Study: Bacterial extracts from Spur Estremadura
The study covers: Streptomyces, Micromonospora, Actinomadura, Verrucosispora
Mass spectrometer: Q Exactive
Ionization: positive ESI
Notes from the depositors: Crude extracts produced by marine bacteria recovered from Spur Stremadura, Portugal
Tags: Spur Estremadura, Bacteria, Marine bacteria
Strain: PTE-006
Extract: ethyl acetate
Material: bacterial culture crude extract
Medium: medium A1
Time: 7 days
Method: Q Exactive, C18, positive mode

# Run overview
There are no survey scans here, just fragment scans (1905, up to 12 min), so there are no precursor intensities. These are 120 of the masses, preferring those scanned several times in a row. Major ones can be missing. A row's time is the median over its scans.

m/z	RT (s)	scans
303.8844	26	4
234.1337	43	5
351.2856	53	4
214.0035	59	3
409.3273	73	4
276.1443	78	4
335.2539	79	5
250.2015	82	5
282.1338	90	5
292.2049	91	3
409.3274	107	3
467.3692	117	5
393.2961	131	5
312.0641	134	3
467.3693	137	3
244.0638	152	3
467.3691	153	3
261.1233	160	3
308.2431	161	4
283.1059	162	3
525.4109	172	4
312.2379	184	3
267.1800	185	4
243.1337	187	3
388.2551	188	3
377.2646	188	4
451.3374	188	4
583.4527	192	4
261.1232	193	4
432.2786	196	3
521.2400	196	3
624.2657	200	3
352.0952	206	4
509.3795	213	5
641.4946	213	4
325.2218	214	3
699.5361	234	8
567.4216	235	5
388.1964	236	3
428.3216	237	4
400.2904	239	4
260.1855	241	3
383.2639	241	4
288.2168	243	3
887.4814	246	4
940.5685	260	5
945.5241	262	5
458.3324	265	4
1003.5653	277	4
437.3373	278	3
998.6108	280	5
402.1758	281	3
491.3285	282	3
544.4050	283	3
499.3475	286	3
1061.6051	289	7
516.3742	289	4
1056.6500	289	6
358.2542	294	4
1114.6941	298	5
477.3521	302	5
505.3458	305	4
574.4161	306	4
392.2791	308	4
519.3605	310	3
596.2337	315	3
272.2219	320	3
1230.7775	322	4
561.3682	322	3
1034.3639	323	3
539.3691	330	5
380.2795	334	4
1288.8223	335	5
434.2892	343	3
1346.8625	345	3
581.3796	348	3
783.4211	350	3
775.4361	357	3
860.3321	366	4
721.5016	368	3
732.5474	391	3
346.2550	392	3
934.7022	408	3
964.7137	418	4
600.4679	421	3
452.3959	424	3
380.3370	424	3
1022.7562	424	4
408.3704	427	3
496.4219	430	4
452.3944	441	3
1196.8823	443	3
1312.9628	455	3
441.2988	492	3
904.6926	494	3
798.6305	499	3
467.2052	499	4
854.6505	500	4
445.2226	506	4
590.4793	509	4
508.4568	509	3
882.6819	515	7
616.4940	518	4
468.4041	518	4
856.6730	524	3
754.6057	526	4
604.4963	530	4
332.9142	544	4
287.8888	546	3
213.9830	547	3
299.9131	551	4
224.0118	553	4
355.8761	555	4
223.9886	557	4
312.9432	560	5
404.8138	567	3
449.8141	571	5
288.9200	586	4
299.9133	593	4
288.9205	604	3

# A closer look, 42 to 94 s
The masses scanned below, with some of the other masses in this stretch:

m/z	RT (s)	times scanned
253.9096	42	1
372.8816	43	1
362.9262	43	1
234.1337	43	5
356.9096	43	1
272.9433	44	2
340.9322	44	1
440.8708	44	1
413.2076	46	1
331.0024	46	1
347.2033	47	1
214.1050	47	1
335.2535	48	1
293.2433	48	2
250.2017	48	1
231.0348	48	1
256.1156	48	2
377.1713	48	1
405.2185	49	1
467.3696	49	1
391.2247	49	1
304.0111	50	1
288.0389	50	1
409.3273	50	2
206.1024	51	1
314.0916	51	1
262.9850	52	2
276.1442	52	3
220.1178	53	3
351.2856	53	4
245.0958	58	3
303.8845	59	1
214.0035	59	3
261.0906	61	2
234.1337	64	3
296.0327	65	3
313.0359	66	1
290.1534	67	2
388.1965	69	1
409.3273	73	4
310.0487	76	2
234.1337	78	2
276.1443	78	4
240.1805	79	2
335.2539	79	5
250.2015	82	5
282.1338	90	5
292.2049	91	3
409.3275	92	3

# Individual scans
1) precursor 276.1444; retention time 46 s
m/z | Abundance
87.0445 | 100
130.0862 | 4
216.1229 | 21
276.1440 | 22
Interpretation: Likely 2-[bis(2-acetyloxyethyl)amino]ethyl acetate, CC(=O)OCCN(CCOC(C)=O)CCOC(C)=O (C12H21NO6, [M+H]+). Estimated probability 0.76.
Annotated peaks:
- 87.0445 C4H7O2+ from *CCOC(C)=O
- 216.1229 C10H18NO4+ from *CCN(CCOC(C)=O)CCOC(C)=O
- 276.1440 C12H22NO6+ (precursor)
Chance of each structure for C12H21NO6 [M+H]+:
- 2-[bis(2-acetyloxyethyl)amino]ethyl acetate, CC(=O)OCCN(CCOC(C)=O)CCOC(C)=O (0.76)
- none of these (0.24)

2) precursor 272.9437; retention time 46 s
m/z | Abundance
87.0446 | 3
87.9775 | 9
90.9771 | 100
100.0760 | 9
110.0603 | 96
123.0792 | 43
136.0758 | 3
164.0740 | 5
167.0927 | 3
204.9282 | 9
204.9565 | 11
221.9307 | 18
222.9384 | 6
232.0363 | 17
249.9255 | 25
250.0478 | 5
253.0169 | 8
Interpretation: Reads as inorganic or metal-containing ion. This scan alone may not settle the call. Estimated probability 0.76.

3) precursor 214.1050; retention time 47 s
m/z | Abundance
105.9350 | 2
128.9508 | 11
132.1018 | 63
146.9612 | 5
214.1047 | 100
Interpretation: Best ion formula, uncertain: C8H17NNaO4+. Estimated probability 0.68.
Annotated peaks:
- 132.1018 C6H14NO2+ (loss of C2H3NaO2)
- 214.1047 C8H17NNaO4+ (precursor)
Chance of each structure for C8H17NO4 [M+Na]+:
- 2-[bis(2-hydroxyethyl)amino]ethyl acetate, CC(=O)OCCN(CCO)CCO (0.49)
- none of these (0.51)

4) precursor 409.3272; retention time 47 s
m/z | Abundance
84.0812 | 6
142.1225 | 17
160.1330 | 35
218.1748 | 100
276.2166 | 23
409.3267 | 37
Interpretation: C20H45N2O6+; most likely C20H44N2O6 as [M+H]+. No structure assigned. Estimated probability 0.83.
Annotated peaks:
- 84.0812 C5H10N+
- 142.1225 C8H16NO+
- 160.1330 C8H18NO2+
- 218.1748 C11H24NO3+ (loss of C9H21NO3)
- 276.2166 C14H30NO4+ (loss of C6H15NO2)
- 409.3267 C20H45N2O6+ (precursor)
Chance of each structure for C20H44N2O6 [M+H]+:
- CC(O)COC(C)CN(CCN(CC(C)O)CC(C)OCC(C)O)CC(C)O (in silico) (0.10)
- none of these (0.90)

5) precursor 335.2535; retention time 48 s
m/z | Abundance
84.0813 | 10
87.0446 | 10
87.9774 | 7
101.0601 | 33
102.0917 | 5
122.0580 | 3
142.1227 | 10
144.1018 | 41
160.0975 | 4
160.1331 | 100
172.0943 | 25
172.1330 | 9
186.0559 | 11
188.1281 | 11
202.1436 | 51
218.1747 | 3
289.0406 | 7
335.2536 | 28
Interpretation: C16H35N2O5+; most likely C16H34N2O5 as [M+H]+. No structure assigned. Estimated probability 0.84.
Annotated peaks:
- 84.0813 C5H10N+
- 87.0446 C4H7O2+
- 101.0601 C5H9O2+
- 102.0917 C5H12NO+
- 142.1227 C8H16NO+ (loss of C8H19NO4)
- 144.1018 C7H14NO2+ (loss of C9H21NO3)
- 160.1331 C8H18NO2+ (loss of C8H17NO3)
- 172.1330 C9H18NO2+ (loss of C7H17NO3)
- 188.1281 C9H18NO3+ (loss of C7H17NO2)
- 202.1436 C10H20NO3+ (loss of C6H15NO2)
- 335.2536 C16H35N2O5+ (precursor)
Chance of each structure for C16H34N2O5 [M+H]+:
- CC(=O)OC(C)CN(CCN(CC(C)O)CC(C)O)CC(C)O (in silico) (0.15)
- none of these (0.85)

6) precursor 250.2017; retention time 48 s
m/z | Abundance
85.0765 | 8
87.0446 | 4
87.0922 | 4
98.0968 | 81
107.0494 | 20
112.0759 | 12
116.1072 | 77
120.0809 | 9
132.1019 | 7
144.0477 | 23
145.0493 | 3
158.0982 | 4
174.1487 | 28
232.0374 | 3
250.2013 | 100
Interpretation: Best ion formula, uncertain: C12H28NO4+. Estimated probability 0.53.
Annotated peaks:
- 87.0446 C4H7O2+
- 98.0968 C6H12N+
- 107.0494 C7H7O+
- 112.0759 C6H10NO+
- 116.1072 C6H14NO+ (loss of C6H14O3)
- 120.0809 C8H10N+
- 132.1019 C6H14NO2+ (loss of C6H14O2)
- 174.1487 C9H20NO2+ (loss of C3H8O2)
- 250.2013 C12H28NO4+ (precursor)

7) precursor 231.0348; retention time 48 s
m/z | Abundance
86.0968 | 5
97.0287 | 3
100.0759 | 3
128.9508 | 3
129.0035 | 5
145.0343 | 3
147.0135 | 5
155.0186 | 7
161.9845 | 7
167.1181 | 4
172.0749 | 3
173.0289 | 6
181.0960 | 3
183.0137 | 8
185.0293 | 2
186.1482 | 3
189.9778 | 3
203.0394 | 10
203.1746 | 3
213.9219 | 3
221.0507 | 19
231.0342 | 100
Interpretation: Losses from the precursor: CO to 203.0394, CH2O2 to 185.0293, C3H2O3 to 145.0343.

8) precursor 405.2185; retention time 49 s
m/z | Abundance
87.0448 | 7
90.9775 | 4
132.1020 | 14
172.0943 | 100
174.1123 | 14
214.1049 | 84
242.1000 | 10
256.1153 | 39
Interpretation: Fragments with one fitting formula: 132.1020 C6H14NO2+, 87.0448 C4H7O2+.

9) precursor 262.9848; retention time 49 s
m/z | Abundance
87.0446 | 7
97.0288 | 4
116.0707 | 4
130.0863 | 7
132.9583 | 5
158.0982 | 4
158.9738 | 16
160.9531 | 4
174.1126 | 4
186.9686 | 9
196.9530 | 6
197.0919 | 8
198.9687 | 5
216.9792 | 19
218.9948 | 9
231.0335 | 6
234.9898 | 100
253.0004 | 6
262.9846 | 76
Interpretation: Losses from the precursor: CO to 234.9898, CH2O2 to 216.9792.

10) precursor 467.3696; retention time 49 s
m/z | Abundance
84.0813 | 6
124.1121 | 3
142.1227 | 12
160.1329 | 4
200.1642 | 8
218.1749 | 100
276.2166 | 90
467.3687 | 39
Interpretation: Best ion formula, uncertain: C23H51N2O7+. Estimated probability 0.66.
Annotated peaks:
- 84.0813 C5H10N+
- 142.1227 C8H16NO+
- 160.1329 C8H18NO2+
- 200.1642 C11H22NO2+
- 218.1749 C11H24NO3+
- 276.2166 C14H30NO4+ (loss of C9H21NO3)
- 467.3687 C23H51N2O7+ (precursor)

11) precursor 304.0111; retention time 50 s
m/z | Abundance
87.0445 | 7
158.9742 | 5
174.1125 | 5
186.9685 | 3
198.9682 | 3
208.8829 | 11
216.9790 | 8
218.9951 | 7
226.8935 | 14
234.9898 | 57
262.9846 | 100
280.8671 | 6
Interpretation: Reads as inorganic or metal-containing ion. Estimated probability 0.65.

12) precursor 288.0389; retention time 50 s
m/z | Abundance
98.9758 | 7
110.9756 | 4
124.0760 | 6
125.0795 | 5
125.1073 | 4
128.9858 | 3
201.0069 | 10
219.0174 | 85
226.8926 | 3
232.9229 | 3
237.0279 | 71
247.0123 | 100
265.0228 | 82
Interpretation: Reads as metal adduct ion. Estimated probability 0.61.

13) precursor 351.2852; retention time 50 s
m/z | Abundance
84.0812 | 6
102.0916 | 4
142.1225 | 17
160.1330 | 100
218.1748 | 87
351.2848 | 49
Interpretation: Tentatively CC(O)COC(C)CN(CCN(CC(C)O)CC(C)O)CC(C)O (C17H38N2O5, [M+H]+). Estimated probability 0.62.
Annotated peaks:
- 84.0812 C5H10N+
- 102.0916 C5H12NO+
- 142.1225 C8H16NO+
- 160.1330 C8H18NO2+ (loss of C9H21NO3)
- 218.1748 C11H24NO3+ (loss of C6H15NO2)
- 351.2848 C17H39N2O5+ (precursor)
Chance of each structure for C17H38N2O5 [M+H]+:
- CC(O)COC(C)CN(CCN(CC(C)O)CC(C)O)CC(C)O (0.62)
- none of these (0.38)

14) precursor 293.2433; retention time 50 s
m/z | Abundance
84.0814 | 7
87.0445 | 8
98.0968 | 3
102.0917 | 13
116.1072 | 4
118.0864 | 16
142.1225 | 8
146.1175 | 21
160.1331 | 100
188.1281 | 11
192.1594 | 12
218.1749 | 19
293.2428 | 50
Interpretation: Likely Edetol, CC(O)CN(CCN(CC(C)O)CC(C)O)CC(C)O (C14H32N2O4, [M+H]+). Estimated probability 0.71.
Annotated peaks:
- 84.0814 C5H10N+
- 87.0445 C4H7O2+
- 102.0917 C5H12NO+ (loss of C9H21NO3)
- 116.1072 C6H14NO+ (loss of C8H19NO3)
- 118.0864 C5H12NO2+ (loss of C9H21NO2)
- 142.1225 C8H16NO+
- 146.1175 C7H16NO2+ from *CN(CC(C)O)CC(C)O
- 160.1331 C8H18NO2+ from *CCN(CC(C)O)CC(C)O
- 192.1594 C9H22NO3+ (loss of C5H11NO)
- 218.1749 C11H24NO3+ (loss of C3H9NO)
- 293.2428 C14H33N2O4+ (precursor)
Chance of each structure for C14H32N2O4 [M+H]+:
- Edetol, CC(O)CN(CCN(CC(C)O)CC(C)O)CC(C)O (0.71)
- CCC(O)N(CCN(C(O)CC)C(O)CC)C(O)CC (0.04)
- none of these (0.25)

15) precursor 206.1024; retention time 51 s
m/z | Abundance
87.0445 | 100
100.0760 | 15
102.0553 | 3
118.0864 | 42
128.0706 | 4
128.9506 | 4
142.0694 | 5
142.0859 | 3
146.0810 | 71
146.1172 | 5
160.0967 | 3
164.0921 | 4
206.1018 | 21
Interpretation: C8H16NO5+; most likely C8H15NO5 as [M+H]+. No structure assigned. Estimated probability 0.95.
Annotated peaks:
- 87.0445 C4H7O2+ (loss of C4H9NO3)
- 100.0760 C5H10NO+ (loss of C3H6O4)
- 118.0864 C5H12NO2+ (loss of C3H4O3)
- 128.0706 C6H10NO2+ (loss of C2H6O3)
- 146.0810 C6H12NO3+ (loss of C2H4O2)
- 206.1018 C8H16NO5+ (precursor)

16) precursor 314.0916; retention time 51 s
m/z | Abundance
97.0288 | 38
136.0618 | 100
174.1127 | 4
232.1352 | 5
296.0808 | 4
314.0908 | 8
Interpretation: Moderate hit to 5'-Deoxy-5'-(methylsulfinyl)adenosine, CS(=O)CC1OC(n2cnc3c(N)ncnc32)C(O)C1O; C11H15N5O4S as [M+H]+. The formula is firmer than the structure.
Annotated peaks:
- 97.0288 C5H5O2+
- 136.0618 C5H6N5+ (loss of C6H10O4S)
- 314.0908 C11H16N5O4S+ (precursor)

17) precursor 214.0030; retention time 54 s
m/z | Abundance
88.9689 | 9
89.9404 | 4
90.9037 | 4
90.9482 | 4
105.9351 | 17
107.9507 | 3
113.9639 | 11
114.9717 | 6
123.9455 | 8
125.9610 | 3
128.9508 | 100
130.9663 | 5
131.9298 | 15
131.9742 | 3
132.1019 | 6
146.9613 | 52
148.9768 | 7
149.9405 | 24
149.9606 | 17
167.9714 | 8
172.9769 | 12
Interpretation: Reads as inorganic or metal-containing ion. Estimated probability 0.80.

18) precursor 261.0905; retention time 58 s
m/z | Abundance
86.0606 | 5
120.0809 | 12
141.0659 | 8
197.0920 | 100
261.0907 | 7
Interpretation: C10H17N2O4S+; most likely C10H16N2O4S as [M+H]+. No structure assigned. Estimated probability 1.00. Likely class: Carboxylic acids and derivatives.
Annotated peaks:
- 86.0606 C4H8NO+ (loss of C6H9NO3S)
- 120.0809 C8H10N+ (loss of C2H7NO4S)
- 141.0659 C6H9N2O2+ (loss of C4H8O2S)
- 197.0920 C9H13N2O3+ (loss of CH4OS)
- 261.0907 C10H17N2O4S+ (precursor)

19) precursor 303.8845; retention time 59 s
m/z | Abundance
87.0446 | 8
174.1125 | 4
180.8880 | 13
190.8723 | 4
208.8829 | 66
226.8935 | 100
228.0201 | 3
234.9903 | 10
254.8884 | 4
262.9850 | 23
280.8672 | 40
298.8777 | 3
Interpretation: Reads as inorganic or metal-containing ion. Estimated probability 0.80.

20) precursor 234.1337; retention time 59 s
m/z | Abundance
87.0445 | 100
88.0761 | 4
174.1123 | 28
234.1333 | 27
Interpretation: Tentatively 2-[2-acetyloxyethyl(2-hydroxyethyl)amino]ethyl acetate, CC(=O)OCCN(CCO)CCOC(C)=O (C10H19NO5, [M+H]+). Estimated probability 0.64.
Annotated peaks:
- 87.0445 C4H7O2+ (loss of C6H13NO3)
- 174.1123 C8H16NO3+ (loss of C2H4O2)
- 234.1333 C10H20NO5+ (precursor)
Chance of each structure for C10H19NO5 [M+H]+:
- 2-[2-acetyloxyethyl(2-hydroxyethyl)amino]ethyl acetate, CC(=O)OCCN(CCO)CCOC(C)=O (0.64)
- none of these (0.36)

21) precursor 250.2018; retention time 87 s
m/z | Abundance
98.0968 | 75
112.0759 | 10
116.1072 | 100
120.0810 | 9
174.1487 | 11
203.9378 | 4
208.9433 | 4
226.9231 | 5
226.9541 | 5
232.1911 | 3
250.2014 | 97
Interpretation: Best ion formula, uncertain: C12H28NO4+. Estimated probability 0.53.
Annotated peaks:
- 98.0968 C6H12N+
- 112.0759 C6H10NO+
- 116.1072 C6H14NO+ (loss of C6H14O3)
- 120.0810 C8H10N+
- 174.1487 C9H20NO2+ (loss of C3H8O2)
- 250.2014 C12H28NO4+ (precursor)

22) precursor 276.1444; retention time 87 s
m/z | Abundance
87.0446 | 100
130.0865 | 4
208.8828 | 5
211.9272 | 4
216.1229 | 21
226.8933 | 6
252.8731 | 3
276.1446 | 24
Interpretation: Likely 2-[bis(2-acetyloxyethyl)amino]ethyl acetate, CC(=O)OCCN(CCOC(C)=O)CCOC(C)=O (C12H21NO6, [M+H]+). Estimated probability 0.74.
Annotated peaks:
- 87.0446 C4H7O2+ from *CCOC(C)=O
- 130.0865 C6H12NO2+ (loss of C6H10O4)
- 216.1229 C10H18NO4+ from *CCN(CCOC(C)=O)CCOC(C)=O
- 276.1446 C12H22NO6+ (precursor)
Chance of each structure for C12H21NO6 [M+H]+:
- 2-[bis(2-acetyloxyethyl)amino]ethyl acetate, CC(=O)OCCN(CCOC(C)=O)CCOC(C)=O (0.74)
- none of these (0.26)

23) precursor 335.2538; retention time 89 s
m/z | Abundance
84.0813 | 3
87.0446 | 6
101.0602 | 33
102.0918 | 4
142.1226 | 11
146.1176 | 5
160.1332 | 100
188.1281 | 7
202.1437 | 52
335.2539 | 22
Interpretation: C16H35N2O5+; most likely C16H34N2O5 as [M+H]+. No structure assigned. Estimated probability 0.86.
Annotated peaks:
- 87.0446 C4H7O2+
- 101.0602 C5H9O2+
- 102.0918 C5H12NO+
- 142.1226 C8H16NO+ (loss of C8H19NO4)
- 146.1176 C7H16NO2+ (loss of C9H19NO3)
- 160.1332 C8H18NO2+ (loss of C8H17NO3)
- 188.1281 C9H18NO3+ (loss of C7H17NO2)
- 202.1437 C10H20NO3+ (loss of C6H15NO2)
- 335.2539 C16H35N2O5+ (precursor)
Chance of each structure for C16H34N2O5 [M+H]+:
- CC(=O)OC(C)CN(CCN(CC(C)O)CC(C)O)CC(C)O (in silico) (0.15)
- none of these (0.85)

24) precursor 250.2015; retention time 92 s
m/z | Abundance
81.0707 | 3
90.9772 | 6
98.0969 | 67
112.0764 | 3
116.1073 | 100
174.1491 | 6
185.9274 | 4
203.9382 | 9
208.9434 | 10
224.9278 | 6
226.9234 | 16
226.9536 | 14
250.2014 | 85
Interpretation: Best ion formula, uncertain: C12H28NO4+. Estimated probability 0.53.
Annotated peaks:
- 98.0969 C6H12N+
- 116.1073 C6H14NO+ (loss of C6H14O3)
- 174.1491 C9H20NO2+ (loss of C3H8O2)
- 250.2014 C12H28NO4+ (precursor)

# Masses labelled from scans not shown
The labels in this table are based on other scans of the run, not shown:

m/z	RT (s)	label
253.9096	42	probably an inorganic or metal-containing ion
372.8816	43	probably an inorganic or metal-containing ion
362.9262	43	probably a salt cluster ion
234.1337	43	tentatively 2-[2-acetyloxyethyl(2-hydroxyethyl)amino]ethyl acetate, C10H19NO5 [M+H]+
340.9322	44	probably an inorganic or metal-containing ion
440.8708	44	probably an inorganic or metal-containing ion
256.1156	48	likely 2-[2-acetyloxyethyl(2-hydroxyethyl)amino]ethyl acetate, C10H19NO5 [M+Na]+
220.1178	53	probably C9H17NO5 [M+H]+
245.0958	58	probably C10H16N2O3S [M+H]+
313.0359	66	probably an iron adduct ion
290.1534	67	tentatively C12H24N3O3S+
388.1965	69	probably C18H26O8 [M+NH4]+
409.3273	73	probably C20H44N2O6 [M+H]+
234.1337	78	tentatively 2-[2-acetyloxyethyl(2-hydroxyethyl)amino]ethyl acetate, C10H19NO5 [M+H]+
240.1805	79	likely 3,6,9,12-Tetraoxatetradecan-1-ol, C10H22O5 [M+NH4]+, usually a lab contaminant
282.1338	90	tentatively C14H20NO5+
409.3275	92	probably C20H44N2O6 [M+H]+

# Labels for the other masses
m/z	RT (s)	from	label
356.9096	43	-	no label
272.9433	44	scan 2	probably an inorganic or metal-containing ion
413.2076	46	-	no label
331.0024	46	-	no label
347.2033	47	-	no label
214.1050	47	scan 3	tentatively C8H17NNaO4+
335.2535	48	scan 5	probably C16H34N2O5 [M+H]+
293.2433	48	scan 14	likely Edetol, C14H32N2O4 [M+H]+, usually a lab contaminant
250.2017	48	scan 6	tentatively C12H28NO4+
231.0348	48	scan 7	no label
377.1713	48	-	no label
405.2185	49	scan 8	no label
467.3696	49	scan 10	tentatively C23H51N2O7+
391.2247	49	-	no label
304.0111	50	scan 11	probably an inorganic or metal-containing ion
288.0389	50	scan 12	probably a metal adduct ion
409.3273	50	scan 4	probably C20H44N2O6 [M+H]+
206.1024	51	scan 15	probably C8H15NO5 [M+H]+
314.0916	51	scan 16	tentatively 5'-Deoxy-5'-(methylsulfinyl)adenosine or an isomer, C11H15N5O4S [M+H]+
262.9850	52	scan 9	no label
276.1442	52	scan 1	likely 2-[bis(2-acetyloxyethyl)amino]ethyl acetate, C12H21NO6 [M+H]+, usually a lab contaminant
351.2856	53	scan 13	tentatively CC(O)COC(C)CN(CCN(CC(C)O)CC(C)O)CC(C)O, C17H38N2O5 [M+H]+, usually a lab contaminant
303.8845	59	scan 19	probably an inorganic or metal-containing ion
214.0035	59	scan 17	probably an inorganic or metal-containing ion
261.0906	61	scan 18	probably C10H16N2O4S [M+H]+
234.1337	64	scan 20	tentatively 2-[2-acetyloxyethyl(2-hydroxyethyl)amino]ethyl acetate, C10H19NO5 [M+H]+
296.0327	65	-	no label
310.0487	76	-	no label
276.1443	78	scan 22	likely 2-[bis(2-acetyloxyethyl)amino]ethyl acetate, C12H21NO6 [M+H]+, usually a lab contaminant
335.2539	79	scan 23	probably C16H34N2O5 [M+H]+
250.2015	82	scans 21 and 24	tentatively C12H28NO4+
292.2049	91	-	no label